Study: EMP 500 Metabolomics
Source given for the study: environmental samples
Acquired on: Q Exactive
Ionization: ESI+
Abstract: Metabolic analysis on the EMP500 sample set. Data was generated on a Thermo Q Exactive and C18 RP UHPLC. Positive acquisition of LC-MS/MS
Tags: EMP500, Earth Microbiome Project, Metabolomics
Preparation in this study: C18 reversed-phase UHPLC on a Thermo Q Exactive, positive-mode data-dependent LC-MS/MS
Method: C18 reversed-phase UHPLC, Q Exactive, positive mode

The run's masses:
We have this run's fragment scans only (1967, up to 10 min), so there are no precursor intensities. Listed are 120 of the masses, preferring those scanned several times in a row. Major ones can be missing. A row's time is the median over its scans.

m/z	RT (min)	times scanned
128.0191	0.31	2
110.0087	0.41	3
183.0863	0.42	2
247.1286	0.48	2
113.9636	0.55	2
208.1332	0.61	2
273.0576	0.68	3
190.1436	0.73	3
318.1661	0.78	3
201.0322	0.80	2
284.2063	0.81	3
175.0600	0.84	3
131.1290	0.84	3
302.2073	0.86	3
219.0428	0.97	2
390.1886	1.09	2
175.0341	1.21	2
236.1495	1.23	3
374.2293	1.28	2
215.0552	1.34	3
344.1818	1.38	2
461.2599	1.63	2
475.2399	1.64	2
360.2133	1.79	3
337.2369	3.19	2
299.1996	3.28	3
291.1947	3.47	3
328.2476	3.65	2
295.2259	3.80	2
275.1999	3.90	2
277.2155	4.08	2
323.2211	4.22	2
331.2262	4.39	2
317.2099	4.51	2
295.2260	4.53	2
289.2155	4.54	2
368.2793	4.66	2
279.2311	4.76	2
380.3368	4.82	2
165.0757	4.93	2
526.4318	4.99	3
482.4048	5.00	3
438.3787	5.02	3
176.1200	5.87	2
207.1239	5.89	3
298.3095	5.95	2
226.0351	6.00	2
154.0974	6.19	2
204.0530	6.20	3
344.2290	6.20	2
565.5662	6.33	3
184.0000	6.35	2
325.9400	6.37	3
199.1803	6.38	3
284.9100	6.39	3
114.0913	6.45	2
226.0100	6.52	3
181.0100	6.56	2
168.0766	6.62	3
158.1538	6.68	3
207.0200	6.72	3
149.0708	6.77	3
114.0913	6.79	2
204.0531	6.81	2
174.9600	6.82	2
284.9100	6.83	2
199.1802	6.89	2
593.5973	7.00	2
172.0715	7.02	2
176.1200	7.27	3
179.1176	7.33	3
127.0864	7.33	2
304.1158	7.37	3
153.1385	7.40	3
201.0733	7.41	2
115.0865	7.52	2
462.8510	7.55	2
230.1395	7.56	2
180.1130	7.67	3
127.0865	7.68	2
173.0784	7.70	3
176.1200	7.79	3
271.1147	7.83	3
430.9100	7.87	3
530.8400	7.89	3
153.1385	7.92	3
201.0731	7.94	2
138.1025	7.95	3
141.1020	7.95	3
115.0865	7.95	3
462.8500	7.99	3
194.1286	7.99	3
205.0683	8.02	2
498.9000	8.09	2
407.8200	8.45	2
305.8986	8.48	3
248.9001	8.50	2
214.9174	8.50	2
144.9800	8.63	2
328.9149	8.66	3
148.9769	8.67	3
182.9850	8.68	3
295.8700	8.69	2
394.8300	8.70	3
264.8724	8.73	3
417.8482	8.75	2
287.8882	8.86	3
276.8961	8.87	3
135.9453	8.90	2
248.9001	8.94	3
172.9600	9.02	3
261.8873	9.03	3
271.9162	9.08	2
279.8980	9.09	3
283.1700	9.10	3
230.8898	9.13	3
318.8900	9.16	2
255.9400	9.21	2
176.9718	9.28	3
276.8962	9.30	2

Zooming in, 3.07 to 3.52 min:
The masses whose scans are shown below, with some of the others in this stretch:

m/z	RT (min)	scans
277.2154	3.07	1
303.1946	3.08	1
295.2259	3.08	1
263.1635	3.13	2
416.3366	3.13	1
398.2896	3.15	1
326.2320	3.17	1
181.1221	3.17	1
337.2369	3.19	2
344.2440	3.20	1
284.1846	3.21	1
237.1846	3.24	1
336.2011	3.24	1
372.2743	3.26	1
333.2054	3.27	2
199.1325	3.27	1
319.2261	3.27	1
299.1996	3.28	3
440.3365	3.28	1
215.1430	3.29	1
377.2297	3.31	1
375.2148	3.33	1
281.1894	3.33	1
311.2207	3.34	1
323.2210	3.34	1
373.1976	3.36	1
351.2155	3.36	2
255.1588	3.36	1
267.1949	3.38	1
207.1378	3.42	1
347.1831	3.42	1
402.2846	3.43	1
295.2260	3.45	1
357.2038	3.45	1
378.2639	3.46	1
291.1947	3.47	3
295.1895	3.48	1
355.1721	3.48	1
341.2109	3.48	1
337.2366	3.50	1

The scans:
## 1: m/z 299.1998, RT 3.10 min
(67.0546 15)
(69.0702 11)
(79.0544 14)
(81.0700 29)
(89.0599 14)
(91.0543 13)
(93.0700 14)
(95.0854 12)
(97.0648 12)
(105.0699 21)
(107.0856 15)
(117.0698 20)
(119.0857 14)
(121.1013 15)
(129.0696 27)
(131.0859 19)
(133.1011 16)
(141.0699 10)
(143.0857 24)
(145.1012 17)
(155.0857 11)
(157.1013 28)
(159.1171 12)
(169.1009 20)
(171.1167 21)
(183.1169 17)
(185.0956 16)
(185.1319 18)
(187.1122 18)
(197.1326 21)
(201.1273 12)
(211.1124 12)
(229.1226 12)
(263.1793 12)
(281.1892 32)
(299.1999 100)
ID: The ion is C20H27O2+. Estimated probability 1.00.
Fragment ions:
67.0546 C5H7+
69.0702 C5H9+
79.0544 C6H7+
81.0700 C6H9+
91.0543 C7H7+
93.0700 C7H9+
95.0854 C7H11+
97.0648 C6H9O+
105.0699 C8H9+ loss of C12H18O2
107.0856 C8H11+ loss of C12H16O2
117.0698 C9H9+ loss of C11H18O2
119.0857 C9H11+ loss of C11H16O2
121.1013 C9H13+ loss of C11H14O2
129.0696 C10H9+ loss of C10H18O2
131.0859 C10H11+ loss of C10H16O2
133.1011 C10H13+ loss of C10H14O2
141.0699 C11H9+ loss of C9H18O2
143.0857 C11H11+ loss of C9H16O2
145.1012 C11H13+ loss of C9H14O2
155.0857 C12H11+ loss of C8H16O2
157.1013 C12H13+ loss of C8H14O2
159.1171 C12H15+ loss of C8H12O2
169.1009 C13H13+ loss of C7H14O2
171.1167 C13H15+ loss of C7H12O2
183.1169 C14H15+ loss of C6H12O2
185.0956 C13H13O+ loss of C7H14O
185.1319 C14H17+ loss of C6H10O2
187.1122 C13H15O+ loss of C7H12O
197.1326 C15H17+ loss of C5H10O2
201.1273 C14H17O+ loss of C6H10O
211.1124 C15H15O+ loss of C5H12O
229.1226 C15H17O2+ loss of C5H10
263.1793 C20H23+ loss of 2 H2O
281.1892 C20H25O+ loss of H2O
299.1999 C20H27O2+ precursor

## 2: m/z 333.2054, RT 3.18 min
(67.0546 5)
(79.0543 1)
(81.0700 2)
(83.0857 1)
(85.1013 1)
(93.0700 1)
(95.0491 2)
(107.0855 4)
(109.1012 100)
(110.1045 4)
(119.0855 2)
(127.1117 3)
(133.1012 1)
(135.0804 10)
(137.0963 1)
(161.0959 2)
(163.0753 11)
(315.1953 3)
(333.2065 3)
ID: The ion is C20H29O4+. Estimated probability 1.00. Class: Prenol lipids.
Fragment ions:
67.0546 C5H7+
109.1012 C8H13+
135.0804 C9H11O+ loss of C11H18O3
163.0753 C10H11O2+ loss of C10H18O2
333.2065 C20H29O4+ precursor

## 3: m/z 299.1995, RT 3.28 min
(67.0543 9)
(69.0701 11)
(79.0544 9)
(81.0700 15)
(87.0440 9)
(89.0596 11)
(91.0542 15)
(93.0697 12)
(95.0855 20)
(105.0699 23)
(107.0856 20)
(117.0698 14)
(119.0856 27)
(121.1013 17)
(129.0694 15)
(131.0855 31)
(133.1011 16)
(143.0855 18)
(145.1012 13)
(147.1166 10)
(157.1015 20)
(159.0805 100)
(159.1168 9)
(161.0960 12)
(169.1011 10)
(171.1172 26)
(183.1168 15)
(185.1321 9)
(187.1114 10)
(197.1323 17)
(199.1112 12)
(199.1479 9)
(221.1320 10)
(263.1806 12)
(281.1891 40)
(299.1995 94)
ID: The ion is C20H27O2+. Estimated probability 1.00.
Fragment ions:
67.0543 C5H7+
69.0701 C5H9+
79.0544 C6H7+
81.0700 C6H9+
87.0440 C4H7O2+
91.0542 C7H7+
93.0697 C7H9+
95.0855 C7H11+
105.0699 C8H9+ loss of C12H18O2
107.0856 C8H11+ loss of C12H16O2
117.0698 C9H9+ loss of C11H18O2
119.0856 C9H11+ loss of C11H16O2
121.1013 C9H13+ loss of C11H14O2
129.0694 C10H9+ loss of C10H18O2
131.0855 C10H11+ loss of C10H16O2
133.1011 C10H13+ loss of C10H14O2
143.0855 C11H11+ loss of C9H16O2
145.1012 C11H13+ loss of C9H14O2
147.1166 C11H15+ loss of C9H12O2
157.1015 C12H13+ loss of C8H14O2
159.0805 C11H11O+ loss of C9H16O
159.1168 C12H15+ loss of C8H12O2
161.0960 C11H13O+ loss of C9H14O
169.1011 C13H13+ loss of C7H14O2
171.1172 C13H15+ loss of C7H12O2
183.1168 C14H15+ loss of C6H12O2
185.1321 C14H17+ loss of C6H10O2
187.1114 C13H15O+ loss of C7H12O
197.1323 C15H17+ loss of C5H10O2
199.1112 C14H15O+ loss of C6H12O
199.1479 C15H19+ loss of C5H8O2
221.1320 C17H17+
263.1806 C20H23+ loss of 2 H2O
281.1891 C20H25O+ loss of H2O
299.1995 C20H27O2+ precursor

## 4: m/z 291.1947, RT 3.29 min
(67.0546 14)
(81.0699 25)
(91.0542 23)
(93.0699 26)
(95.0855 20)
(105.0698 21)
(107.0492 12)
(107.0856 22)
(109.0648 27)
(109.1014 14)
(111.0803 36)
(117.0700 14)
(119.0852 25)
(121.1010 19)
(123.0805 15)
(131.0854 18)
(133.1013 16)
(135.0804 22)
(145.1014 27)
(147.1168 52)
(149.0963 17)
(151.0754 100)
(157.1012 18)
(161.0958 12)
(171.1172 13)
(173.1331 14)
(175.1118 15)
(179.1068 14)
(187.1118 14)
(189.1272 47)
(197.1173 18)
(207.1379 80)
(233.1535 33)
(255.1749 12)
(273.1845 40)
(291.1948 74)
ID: The ion is C18H27O3+. Estimated probability 0.99.
Fragment ions:
67.0546 C5H7+
81.0699 C6H9+
91.0542 C7H7+
93.0699 C7H9+ loss of C11H18O3
95.0855 C7H11+ loss of C11H16O3
105.0698 C8H9+ loss of C10H18O3
107.0492 C7H7O+ loss of C11H20O2
107.0856 C8H11+ loss of C10H16O3
109.0648 C7H9O+ loss of C11H18O2
109.1014 C8H13+ loss of C10H14O3
111.0803 C7H11O+ loss of C11H16O2
117.0700 C9H9+ loss of C9H18O3
119.0852 C9H11+ loss of C9H16O3
121.1010 C9H13+ loss of C9H14O3
123.0805 C8H11O+ loss of C10H16O2
131.0854 C10H11+ loss of C8H16O3
133.1013 C10H13+ loss of C8H14O3
135.0804 C9H11O+ loss of C9H16O2
145.1014 C11H13+ loss of C7H14O3
147.1168 C11H15+ loss of C7H12O3
149.0963 C10H13O+ loss of C8H14O2
151.0754 C9H11O2+ loss of C9H16O
157.1012 C12H13+ loss of C6H14O3
161.0958 C11H13O+ loss of C7H14O2
171.1172 C13H15+ loss of C5H12O3
173.1331 C13H17+ loss of C5H10O3
175.1118 C12H15O+ loss of C6H12O2
179.1068 C11H15O2+ loss of C7H12O
187.1118 C13H15O+ loss of C5H12O2
189.1272 C13H17O+ loss of C5H10O2
197.1173 C11H17O3+ loss of C7H10
207.1379 C13H19O2+ loss of C5H8O
233.1535 C15H21O2+ loss of C3H6O
255.1749 C18H23O+ loss of 2 H2O
273.1845 C18H25O2+ loss of H2O
291.1948 C18H27O3+ precursor

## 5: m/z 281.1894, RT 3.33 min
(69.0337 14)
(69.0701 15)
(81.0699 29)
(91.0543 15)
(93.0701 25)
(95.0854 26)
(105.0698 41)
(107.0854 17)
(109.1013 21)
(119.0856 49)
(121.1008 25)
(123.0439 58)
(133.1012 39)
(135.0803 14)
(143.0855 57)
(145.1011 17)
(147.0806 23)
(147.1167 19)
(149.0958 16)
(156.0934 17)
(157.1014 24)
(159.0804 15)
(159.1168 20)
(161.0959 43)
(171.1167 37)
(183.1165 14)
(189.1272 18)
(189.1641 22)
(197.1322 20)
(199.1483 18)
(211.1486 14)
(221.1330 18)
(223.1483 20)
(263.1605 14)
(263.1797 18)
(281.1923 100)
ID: Neutral losses: H2O to 263.1797. Low-mass fragments fit 171.1167 C13H15+, 159.1168 C12H15+, 157.1014 C12H13+, 147.1167 C11H15+, 145.1011 C11H13+, 143.0855 C11H11+, 133.1012 C10H13+, 121.1008 C9H13+, 119.0856 C9H11+, 109.1013 C8H13+, 107.0854 C8H11+, 105.0698 C8H9+, 95.0854 C7H11+, 93.0701 C7H9+, 91.0543 C7H7+, 81.0699 C6H9+, 69.0701 C5H9+, 69.0337 C4H5O+.

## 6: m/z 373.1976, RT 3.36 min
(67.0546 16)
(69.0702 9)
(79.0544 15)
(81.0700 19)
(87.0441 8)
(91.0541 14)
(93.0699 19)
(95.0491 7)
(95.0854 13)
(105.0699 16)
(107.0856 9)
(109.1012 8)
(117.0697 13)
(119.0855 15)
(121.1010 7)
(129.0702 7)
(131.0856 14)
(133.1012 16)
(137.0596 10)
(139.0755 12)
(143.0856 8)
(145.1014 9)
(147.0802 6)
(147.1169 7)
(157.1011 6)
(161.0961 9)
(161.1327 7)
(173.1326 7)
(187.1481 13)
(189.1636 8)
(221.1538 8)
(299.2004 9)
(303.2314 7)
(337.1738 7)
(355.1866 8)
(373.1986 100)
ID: Best ion formula, uncertain: C20H30NaO5+. Estimated probability 0.61.
Fragment ions:
67.0546 C5H7+
69.0702 C5H9+
79.0544 C6H7+
81.0700 C6H9+
87.0441 C4H7O2+
91.0541 C7H7+
93.0699 C7H9+
95.0491 C6H7O+
95.0854 C7H11+
105.0699 C8H9+
107.0856 C8H11+
109.1012 C8H13+
117.0697 C9H9+
119.0855 C9H11+
121.1010 C9H13+
129.0702 C10H9+
131.0856 C10H11+
133.1012 C10H13+
137.0596 C8H9O2+
139.0755 C8H11O2+
143.0856 C11H11+
145.1014 C11H13+
147.0802 C10H11O+
147.1169 C11H15+
157.1011 C12H13+
161.0961 C11H13O+
161.1327 C12H17+
173.1326 C13H17+
187.1481 C14H19+ loss of C6H11NaO5
189.1636 C14H21+ loss of C6H9NaO5
221.1538 C14H21O2+ loss of C6H9NaO3
299.2004 C20H27O2+
355.1866 C20H28NaO4+ loss of H2O
373.1986 C20H30NaO5+ precursor

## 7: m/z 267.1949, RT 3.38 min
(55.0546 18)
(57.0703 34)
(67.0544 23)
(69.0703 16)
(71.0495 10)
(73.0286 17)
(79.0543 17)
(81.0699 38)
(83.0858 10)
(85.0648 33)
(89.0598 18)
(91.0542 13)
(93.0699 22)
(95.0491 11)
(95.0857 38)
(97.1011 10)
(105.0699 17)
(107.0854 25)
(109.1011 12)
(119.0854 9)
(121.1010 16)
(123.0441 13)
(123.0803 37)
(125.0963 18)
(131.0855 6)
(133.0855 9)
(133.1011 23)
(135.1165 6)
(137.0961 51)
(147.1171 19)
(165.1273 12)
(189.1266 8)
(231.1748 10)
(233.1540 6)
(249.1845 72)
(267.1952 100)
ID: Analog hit: FA 18:3;O | [M+H]+ | delta -28.0313 | -C2H4. Formula C16H26O3, [M+H]+. Suggests C2H4 fewer (chain two carbons shorter). The formula is firmer than the structure.
Fragment ions:
55.0546 C4H7+
57.0703 C4H9+
67.0544 C5H7+
69.0703 C5H9+ loss of C11H18O3
71.0495 C4H7O+ loss of C12H20O2
79.0543 C6H7+ loss of C10H20O3
81.0699 C6H9+ loss of C10H18O3
83.0858 C6H11+ loss of C10H16O3
85.0648 C5H9O+ loss of C11H18O2
91.0542 C7H7+ loss of C9H20O3
93.0699 C7H9+ loss of C9H18O3
95.0491 C6H7O+ loss of C10H20O2
95.0857 C7H11+ loss of C9H16O3
97.1011 C7H13+ loss of C9H14O3
105.0699 C8H9+ loss of C8H18O3
107.0854 C8H11+ loss of C8H16O3
109.1011 C8H13+ loss of C8H14O3
119.0854 C9H11+ loss of C7H16O3
121.1010 C9H13+ loss of C7H14O3
123.0803 C8H11O+ loss of C8H16O2
125.0963 C8H13O+ loss of C8H14O2
131.0855 C10H11+
133.1011 C10H13+ loss of C6H14O3
135.1165 C10H15+ loss of C6H12O3
137.0961 C9H13O+ loss of C7H14O2
147.1171 C11H15+ loss of C5H12O3
165.1273 C11H17O+ loss of C5H10O2
249.1845 C16H25O2+ loss of H2O
267.1952 C16H27O3+ precursor

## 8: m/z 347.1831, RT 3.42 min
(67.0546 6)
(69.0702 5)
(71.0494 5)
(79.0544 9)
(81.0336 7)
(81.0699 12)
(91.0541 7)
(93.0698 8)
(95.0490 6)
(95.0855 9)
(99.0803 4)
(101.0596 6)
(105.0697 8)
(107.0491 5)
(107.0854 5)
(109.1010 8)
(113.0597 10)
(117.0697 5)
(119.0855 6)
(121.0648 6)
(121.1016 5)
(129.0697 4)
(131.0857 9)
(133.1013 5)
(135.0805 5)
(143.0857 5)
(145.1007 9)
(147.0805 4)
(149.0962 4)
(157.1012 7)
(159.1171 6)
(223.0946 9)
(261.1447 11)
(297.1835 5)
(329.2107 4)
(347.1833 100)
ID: The ion is C18H28NaO5+. This ion alone may not settle the call. Estimated probability 0.94.
Fragment ions:
67.0546 C5H7+
69.0702 C5H9+
71.0494 C4H7O+
79.0544 C6H7+
81.0336 C5H5O+
81.0699 C6H9+
91.0541 C7H7+
93.0698 C7H9+
95.0490 C6H7O+
95.0855 C7H11+
99.0803 C6H11O+
101.0596 C5H9O2+
105.0697 C8H9+
107.0491 C7H7O+
107.0854 C8H11+
109.1010 C8H13+
113.0597 C6H9O2+
117.0697 C9H9+
119.0855 C9H11+
121.0648 C8H9O+
121.1016 C9H13+
129.0697 C10H9+
131.0857 C10H11+
133.1013 C10H13+
135.0805 C9H11O+
143.0857 C11H11+
145.1007 C11H13+
147.0805 C10H11O+
149.0962 C10H13O+ loss of C8H15NaO4
157.1012 C12H13+
159.1171 C12H15+ loss of C6H13NaO5
223.0946 C10H16NaO4+ loss of C8H12O
261.1447 C14H22NaO3+ loss of C4H6O2
347.1833 C18H28NaO5+ precursor

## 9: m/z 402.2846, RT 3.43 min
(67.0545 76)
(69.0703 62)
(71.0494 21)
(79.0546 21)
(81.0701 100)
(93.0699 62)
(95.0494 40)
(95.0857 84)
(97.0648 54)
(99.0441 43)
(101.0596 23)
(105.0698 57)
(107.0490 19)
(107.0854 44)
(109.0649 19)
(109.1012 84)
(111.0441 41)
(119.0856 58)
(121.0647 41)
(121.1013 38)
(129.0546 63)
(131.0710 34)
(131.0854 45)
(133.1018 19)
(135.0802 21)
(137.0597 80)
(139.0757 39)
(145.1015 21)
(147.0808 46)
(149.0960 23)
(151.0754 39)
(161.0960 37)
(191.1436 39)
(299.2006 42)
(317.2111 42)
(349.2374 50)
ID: Ion C21H40NO6+, likely [M+NH4]+ of C21H36O6; structure open. Estimated probability 0.96. Class: Fatty Acyls.
Fragment ions:
67.0545 C5H7+
69.0703 C5H9+
71.0494 C4H7O+
79.0546 C6H7+
81.0701 C6H9+
93.0699 C7H9+
95.0494 C6H7O+
95.0857 C7H11+
97.0648 C6H9O+
99.0441 C5H7O2+
101.0596 C5H9O2+
105.0698 C8H9+
107.0490 C7H7O+
107.0854 C8H11+
109.0649 C7H9O+
109.1012 C8H13+
111.0441 C6H7O2+
119.0856 C9H11+
121.0647 C8H9O+
121.1013 C9H13+
129.0546 C6H9O3+
131.0710 C6H11O3+
131.0854 C10H11+
133.1018 C10H13+
135.0802 C9H11O+
137.0597 C8H9O2+
139.0757 C8H11O2+
145.1015 C11H13+
147.0808 C10H11O+
149.0960 C10H13O+
151.0754 C9H11O2+
161.0960 C11H13O+
191.1436 C13H19O+
299.2006 C20H27O2+
317.2111 C20H29O3+
349.2374 C21H33O4+ loss of 2 H2O + NH3

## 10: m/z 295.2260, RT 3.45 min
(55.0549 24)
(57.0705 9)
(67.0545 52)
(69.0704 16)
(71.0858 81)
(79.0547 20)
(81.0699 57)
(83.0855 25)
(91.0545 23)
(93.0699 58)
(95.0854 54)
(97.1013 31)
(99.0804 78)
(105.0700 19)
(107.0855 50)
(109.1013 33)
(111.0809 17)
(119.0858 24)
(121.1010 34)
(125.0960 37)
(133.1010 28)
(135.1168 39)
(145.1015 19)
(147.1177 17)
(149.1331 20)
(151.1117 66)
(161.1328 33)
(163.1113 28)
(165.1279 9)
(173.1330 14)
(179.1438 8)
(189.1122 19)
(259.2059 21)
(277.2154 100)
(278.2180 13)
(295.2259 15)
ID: The ion is C18H31O3+. Estimated probability 1.00.
Fragment ions:
55.0549 C4H7+
57.0705 C4H9+
67.0545 C5H7+
69.0704 C5H9+
71.0858 C5H11+
79.0547 C6H7+
81.0699 C6H9+
83.0855 C6H11+
91.0545 C7H7+
93.0699 C7H9+
95.0854 C7H11+
97.1013 C7H13+ loss of C11H18O3
99.0804 C6H11O+ loss of C12H20O2
105.0700 C8H9+ loss of C10H22O3
107.0855 C8H11+ loss of C10H20O3
109.1013 C8H13+ loss of C10H18O3
111.0809 C7H11O+ loss of C11H20O2
119.0858 C9H11+ loss of C9H20O3
121.1010 C9H13+ loss of C9H18O3
125.0960 C8H13O+ loss of C10H18O2
133.1010 C10H13+ loss of C8H18O3
135.1168 C10H15+ loss of C8H16O3
145.1015 C11H13+
147.1177 C11H15+ loss of C7H16O3
149.1331 C11H17+ loss of C7H14O3
151.1117 C10H15O+ loss of C8H16O2
161.1328 C12H17+ loss of C6H14O3
163.1113 C11H15O+ loss of C7H16O2
165.1279 C11H17O+ loss of C7H14O2
179.1438 C12H19O+ loss of C6H12O2
259.2059 C18H27O+ loss of 2 H2O
277.2154 C18H29O2+ loss of H2O
295.2259 C18H31O3+ precursor

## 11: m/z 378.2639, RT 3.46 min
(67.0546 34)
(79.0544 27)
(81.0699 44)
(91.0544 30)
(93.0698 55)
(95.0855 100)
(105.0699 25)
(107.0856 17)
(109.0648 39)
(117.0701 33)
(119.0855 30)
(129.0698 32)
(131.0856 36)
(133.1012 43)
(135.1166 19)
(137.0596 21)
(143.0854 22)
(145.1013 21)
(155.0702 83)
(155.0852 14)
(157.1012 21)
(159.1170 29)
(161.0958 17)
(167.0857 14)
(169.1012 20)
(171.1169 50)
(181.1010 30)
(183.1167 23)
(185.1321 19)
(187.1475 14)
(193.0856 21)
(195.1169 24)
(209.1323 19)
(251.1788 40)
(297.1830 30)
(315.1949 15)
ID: Level 3: related to the [M+NH4]+ ion of 7-ethenyl-1,4a,7-trimethyl-3,4,4b,5,6,9,10,10a-octahydro-2H-phenanthrene-1-carboxylic acid, C=CC1(C)C=C2CCC3C(C)(C(=O)O)CCCC3(C)C2CC1, with +C2H2O2 (+58.0055 Da). Likely C22H32O4, observed as [M+NH4]+. The formula is firmer than the structure.
Fragment ions:
67.0546 C5H7+
79.0544 C6H7+
81.0699 C6H9+
91.0544 C7H7+
93.0698 C7H9+
95.0855 C7H11+
105.0699 C8H9+
107.0856 C8H11+
109.0648 C7H9O+
117.0701 C9H9+
119.0855 C9H11+
129.0698 C10H9+
131.0856 C10H11+
133.1012 C10H13+
137.0596 C8H9O2+
143.0854 C11H11+
145.1013 C11H13+
155.0702 C8H11O3+
155.0852 C12H11+
157.1012 C12H13+
159.1170 C12H15+
169.1012 C13H13+
171.1169 C13H15+
183.1167 C14H15+
185.1321 C14H17+ loss of C8H19NO4
193.0856 C11H13O3+ loss of C11H23NO

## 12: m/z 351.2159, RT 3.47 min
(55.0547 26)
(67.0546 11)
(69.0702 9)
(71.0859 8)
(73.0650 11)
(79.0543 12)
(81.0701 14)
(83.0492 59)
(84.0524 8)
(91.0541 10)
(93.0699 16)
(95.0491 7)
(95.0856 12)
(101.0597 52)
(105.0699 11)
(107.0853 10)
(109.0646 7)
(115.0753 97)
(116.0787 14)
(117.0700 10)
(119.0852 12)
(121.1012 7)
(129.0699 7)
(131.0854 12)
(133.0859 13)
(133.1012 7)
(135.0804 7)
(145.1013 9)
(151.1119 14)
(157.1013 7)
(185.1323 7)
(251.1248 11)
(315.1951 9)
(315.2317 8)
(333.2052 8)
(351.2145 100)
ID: The ion is C20H31O5+. Estimated probability 1.00.
Fragment ions:
55.0547 C4H7+
67.0546 C5H7+
69.0702 C5H9+
71.0859 C5H11+
73.0650 C4H9O+
79.0543 C6H7+
81.0701 C6H9+
83.0492 C5H7O+
91.0541 C7H7+
93.0699 C7H9+
95.0491 C6H7O+
95.0856 C7H11+
101.0597 C5H9O2+
105.0699 C8H9+
107.0853 C8H11+
109.0646 C7H9O+
115.0753 C6H11O2+
117.0700 C9H9+
119.0852 C9H11+
121.1012 C9H13+
129.0699 C10H9+
131.0854 C10H11+
133.1012 C10H13+
135.0804 C9H11O+
145.1013 C11H13+
151.1119 C10H15O+
157.1013 C12H13+ loss of C8H18O5
185.1323 C14H17+ loss of C6H14O5
315.1951 C20H27O3+ loss of 2 H2O
333.2052 C20H29O4+ loss of H2O
351.2145 C20H31O5+ precursor

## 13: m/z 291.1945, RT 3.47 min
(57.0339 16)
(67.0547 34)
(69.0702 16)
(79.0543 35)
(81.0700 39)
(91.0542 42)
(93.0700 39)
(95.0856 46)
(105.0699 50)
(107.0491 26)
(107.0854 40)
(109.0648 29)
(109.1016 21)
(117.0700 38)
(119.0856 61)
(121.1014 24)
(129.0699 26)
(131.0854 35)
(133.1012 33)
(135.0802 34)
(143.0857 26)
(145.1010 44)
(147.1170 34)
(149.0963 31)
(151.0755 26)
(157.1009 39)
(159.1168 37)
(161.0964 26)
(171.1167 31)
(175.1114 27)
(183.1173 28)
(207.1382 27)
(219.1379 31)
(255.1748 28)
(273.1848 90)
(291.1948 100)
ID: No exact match. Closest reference: FA 18:4+1O, CCC=CCC1C(=O)C=CC1CCCCCCCC(=O)O ([M+H-H2O]+ 275.2006), shifted by +15.9949 (+O). Ion formula C18H27O3+. Suggests an extra oxygen (hydroxylated or oxidized form). The link is tentative.
Fragment ions:
79.0543 C6H7+
81.0700 C6H9+
91.0542 C7H7+
93.0700 C7H9+ loss of C11H18O3
95.0856 C7H11+ loss of C11H16O3
105.0699 C8H9+ loss of C10H18O3
107.0491 C7H7O+ loss of C11H20O2
107.0854 C8H11+ loss of C10H16O3
109.0648 C7H9O+ loss of C11H18O2
109.1016 C8H13+ loss of C10H14O3
117.0700 C9H9+ loss of C9H18O3
119.0856 C9H11+ loss of C9H16O3
121.1014 C9H13+ loss of C9H14O3
129.0699 C10H9+ loss of C8H18O3
131.0854 C10H11+ loss of C8H16O3
133.1012 C10H13+ loss of C8H14O3
135.0802 C9H11O+ loss of C9H16O2
143.0857 C11H11+ loss of C7H16O3
145.1010 C11H13+ loss of C7H14O3
147.1170 C11H15+ loss of C7H12O3
149.0963 C10H13O+ loss of C8H14O2
151.0755 C9H11O2+ loss of C9H16O
157.1009 C12H13+ loss of C6H14O3
159.1168 C12H15+ loss of C6H12O3
161.0964 C11H13O+ loss of C7H14O2
171.1167 C13H15+ loss of C5H12O3
175.1114 C12H15O+ loss of C6H12O2
207.1382 C13H19O2+ loss of C5H8O
219.1379 C14H19O2+ loss of C4H8O
255.1748 C18H23O+ loss of 2 H2O
273.1848 C18H25O2+ loss of H2O
291.1948 C18H27O3+ precursor

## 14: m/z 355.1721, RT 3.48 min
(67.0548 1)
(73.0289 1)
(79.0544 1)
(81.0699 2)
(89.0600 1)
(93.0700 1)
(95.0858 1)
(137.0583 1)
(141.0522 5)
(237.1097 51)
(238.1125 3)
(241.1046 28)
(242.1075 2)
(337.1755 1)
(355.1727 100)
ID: Ion C16H28NaO7+, likely [M+Na]+ of C16H28O7; structure open. Estimated probability 0.98.
Candidates for C16H28O7 [M+Na]+, with the chance of each:
COC(=O)C(OC(=O)C(OC(=O)C(O)C(C)C)C(C)C)C(C)C 9%
CCCCC(O)C(=O)OC(=O)C(CCC)OC(=O)C(O)C(C)C 3%
not listed 88%
Fragment ions:
141.0522 C5H10NaO3+
237.1097 C11H18NaO4+ loss of C5H10O3
241.1046 C10H18NaO5+ loss of C6H10O2
355.1727 C16H28NaO7+ precursor

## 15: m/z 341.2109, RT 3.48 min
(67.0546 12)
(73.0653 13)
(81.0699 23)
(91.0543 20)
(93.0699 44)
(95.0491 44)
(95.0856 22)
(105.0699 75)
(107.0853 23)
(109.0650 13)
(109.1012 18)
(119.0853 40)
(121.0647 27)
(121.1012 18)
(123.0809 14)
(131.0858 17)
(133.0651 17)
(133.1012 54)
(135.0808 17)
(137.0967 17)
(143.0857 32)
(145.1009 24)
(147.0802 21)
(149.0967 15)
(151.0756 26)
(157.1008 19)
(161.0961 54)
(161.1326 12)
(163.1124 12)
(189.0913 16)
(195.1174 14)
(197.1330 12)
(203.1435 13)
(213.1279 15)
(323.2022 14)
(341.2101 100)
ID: The ion is C22H29O3+. Estimated probability 1.00.
Fragment ions:
67.0546 C5H7+
73.0653 C4H9O+
81.0699 C6H9+
91.0543 C7H7+
93.0699 C7H9+
95.0491 C6H7O+
95.0856 C7H11+
105.0699 C8H9+
107.0853 C8H11+
109.0650 C7H9O+
109.1012 C8H13+
119.0853 C9H11+
121.0647 C8H9O+
121.1012 C9H13+
123.0809 C8H11O+
131.0858 C10H11+
133.0651 C9H9O+
133.1012 C10H13+
135.0808 C9H11O+
137.0967 C9H13O+
143.0857 C11H11+ loss of C11H18O3
145.1009 C11H13+ loss of C11H16O3
147.0802 C10H11O+ loss of C12H18O2
149.0967 C10H13O+ loss of C12H16O2
151.0756 C9H11O2+ loss of C13H18O
157.1008 C12H13+ loss of C10H16O3
161.0961 C11H13O+ loss of C11H16O2
161.1326 C12H17+ loss of C10H12O3
163.1124 C11H15O+ loss of C11H14O2
189.0913 C12H13O2+ loss of C10H16O
195.1174 C15H15+ loss of C7H14O3
197.1330 C15H17+ loss of C7H12O3
203.1435 C14H19O+ loss of C8H10O2
213.1279 C15H17O+ loss of C7H12O2
323.2022 C22H27O2+ loss of H2O
341.2101 C22H29O3+ precursor

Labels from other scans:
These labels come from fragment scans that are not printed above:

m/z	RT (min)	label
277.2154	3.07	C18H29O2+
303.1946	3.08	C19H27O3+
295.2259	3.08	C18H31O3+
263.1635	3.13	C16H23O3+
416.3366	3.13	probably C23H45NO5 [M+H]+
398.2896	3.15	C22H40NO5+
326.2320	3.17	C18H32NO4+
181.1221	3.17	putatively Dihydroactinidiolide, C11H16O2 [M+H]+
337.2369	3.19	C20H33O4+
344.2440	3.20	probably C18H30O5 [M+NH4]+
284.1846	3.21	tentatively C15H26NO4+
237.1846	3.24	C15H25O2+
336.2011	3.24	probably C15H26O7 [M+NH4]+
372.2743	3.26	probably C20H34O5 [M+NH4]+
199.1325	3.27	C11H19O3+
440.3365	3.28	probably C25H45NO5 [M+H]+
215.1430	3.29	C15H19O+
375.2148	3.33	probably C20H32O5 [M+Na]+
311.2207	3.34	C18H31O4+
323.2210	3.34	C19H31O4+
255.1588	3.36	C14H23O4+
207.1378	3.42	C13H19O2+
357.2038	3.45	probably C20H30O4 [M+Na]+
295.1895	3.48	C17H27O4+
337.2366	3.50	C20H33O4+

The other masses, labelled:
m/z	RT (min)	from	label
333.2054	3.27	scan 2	C20H29O4+
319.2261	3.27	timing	probably [M+H-2H2O]+ of the molecule that gives 372.2743 (C20H34O5)
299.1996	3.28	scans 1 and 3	C20H27O2+
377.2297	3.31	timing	probably [M+Na]+ of the molecule that gives 372.2743 (C20H34O5)
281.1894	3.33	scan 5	unknown
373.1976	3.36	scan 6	tentatively C20H30NaO5+
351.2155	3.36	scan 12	C20H31O5+
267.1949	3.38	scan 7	probably C16H26O3 [M+H]+
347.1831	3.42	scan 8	probably C18H28NaO5+
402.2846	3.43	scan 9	probably C21H36O6 [M+NH4]+
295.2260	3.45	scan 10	C18H31O3+
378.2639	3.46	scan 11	probably C22H32O4 [M+NH4]+
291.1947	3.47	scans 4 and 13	C18H27O3+
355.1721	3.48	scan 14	probably C16H28O7 [M+Na]+
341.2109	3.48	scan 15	C22H29O3+

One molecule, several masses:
- At 3.26 min, 3 masses probably come from one molecule, C20H34O5: 372.2743 [M+NH4]+, 377.2297 [M+Na]+ and 319.2261 [M+H-2H2O]+.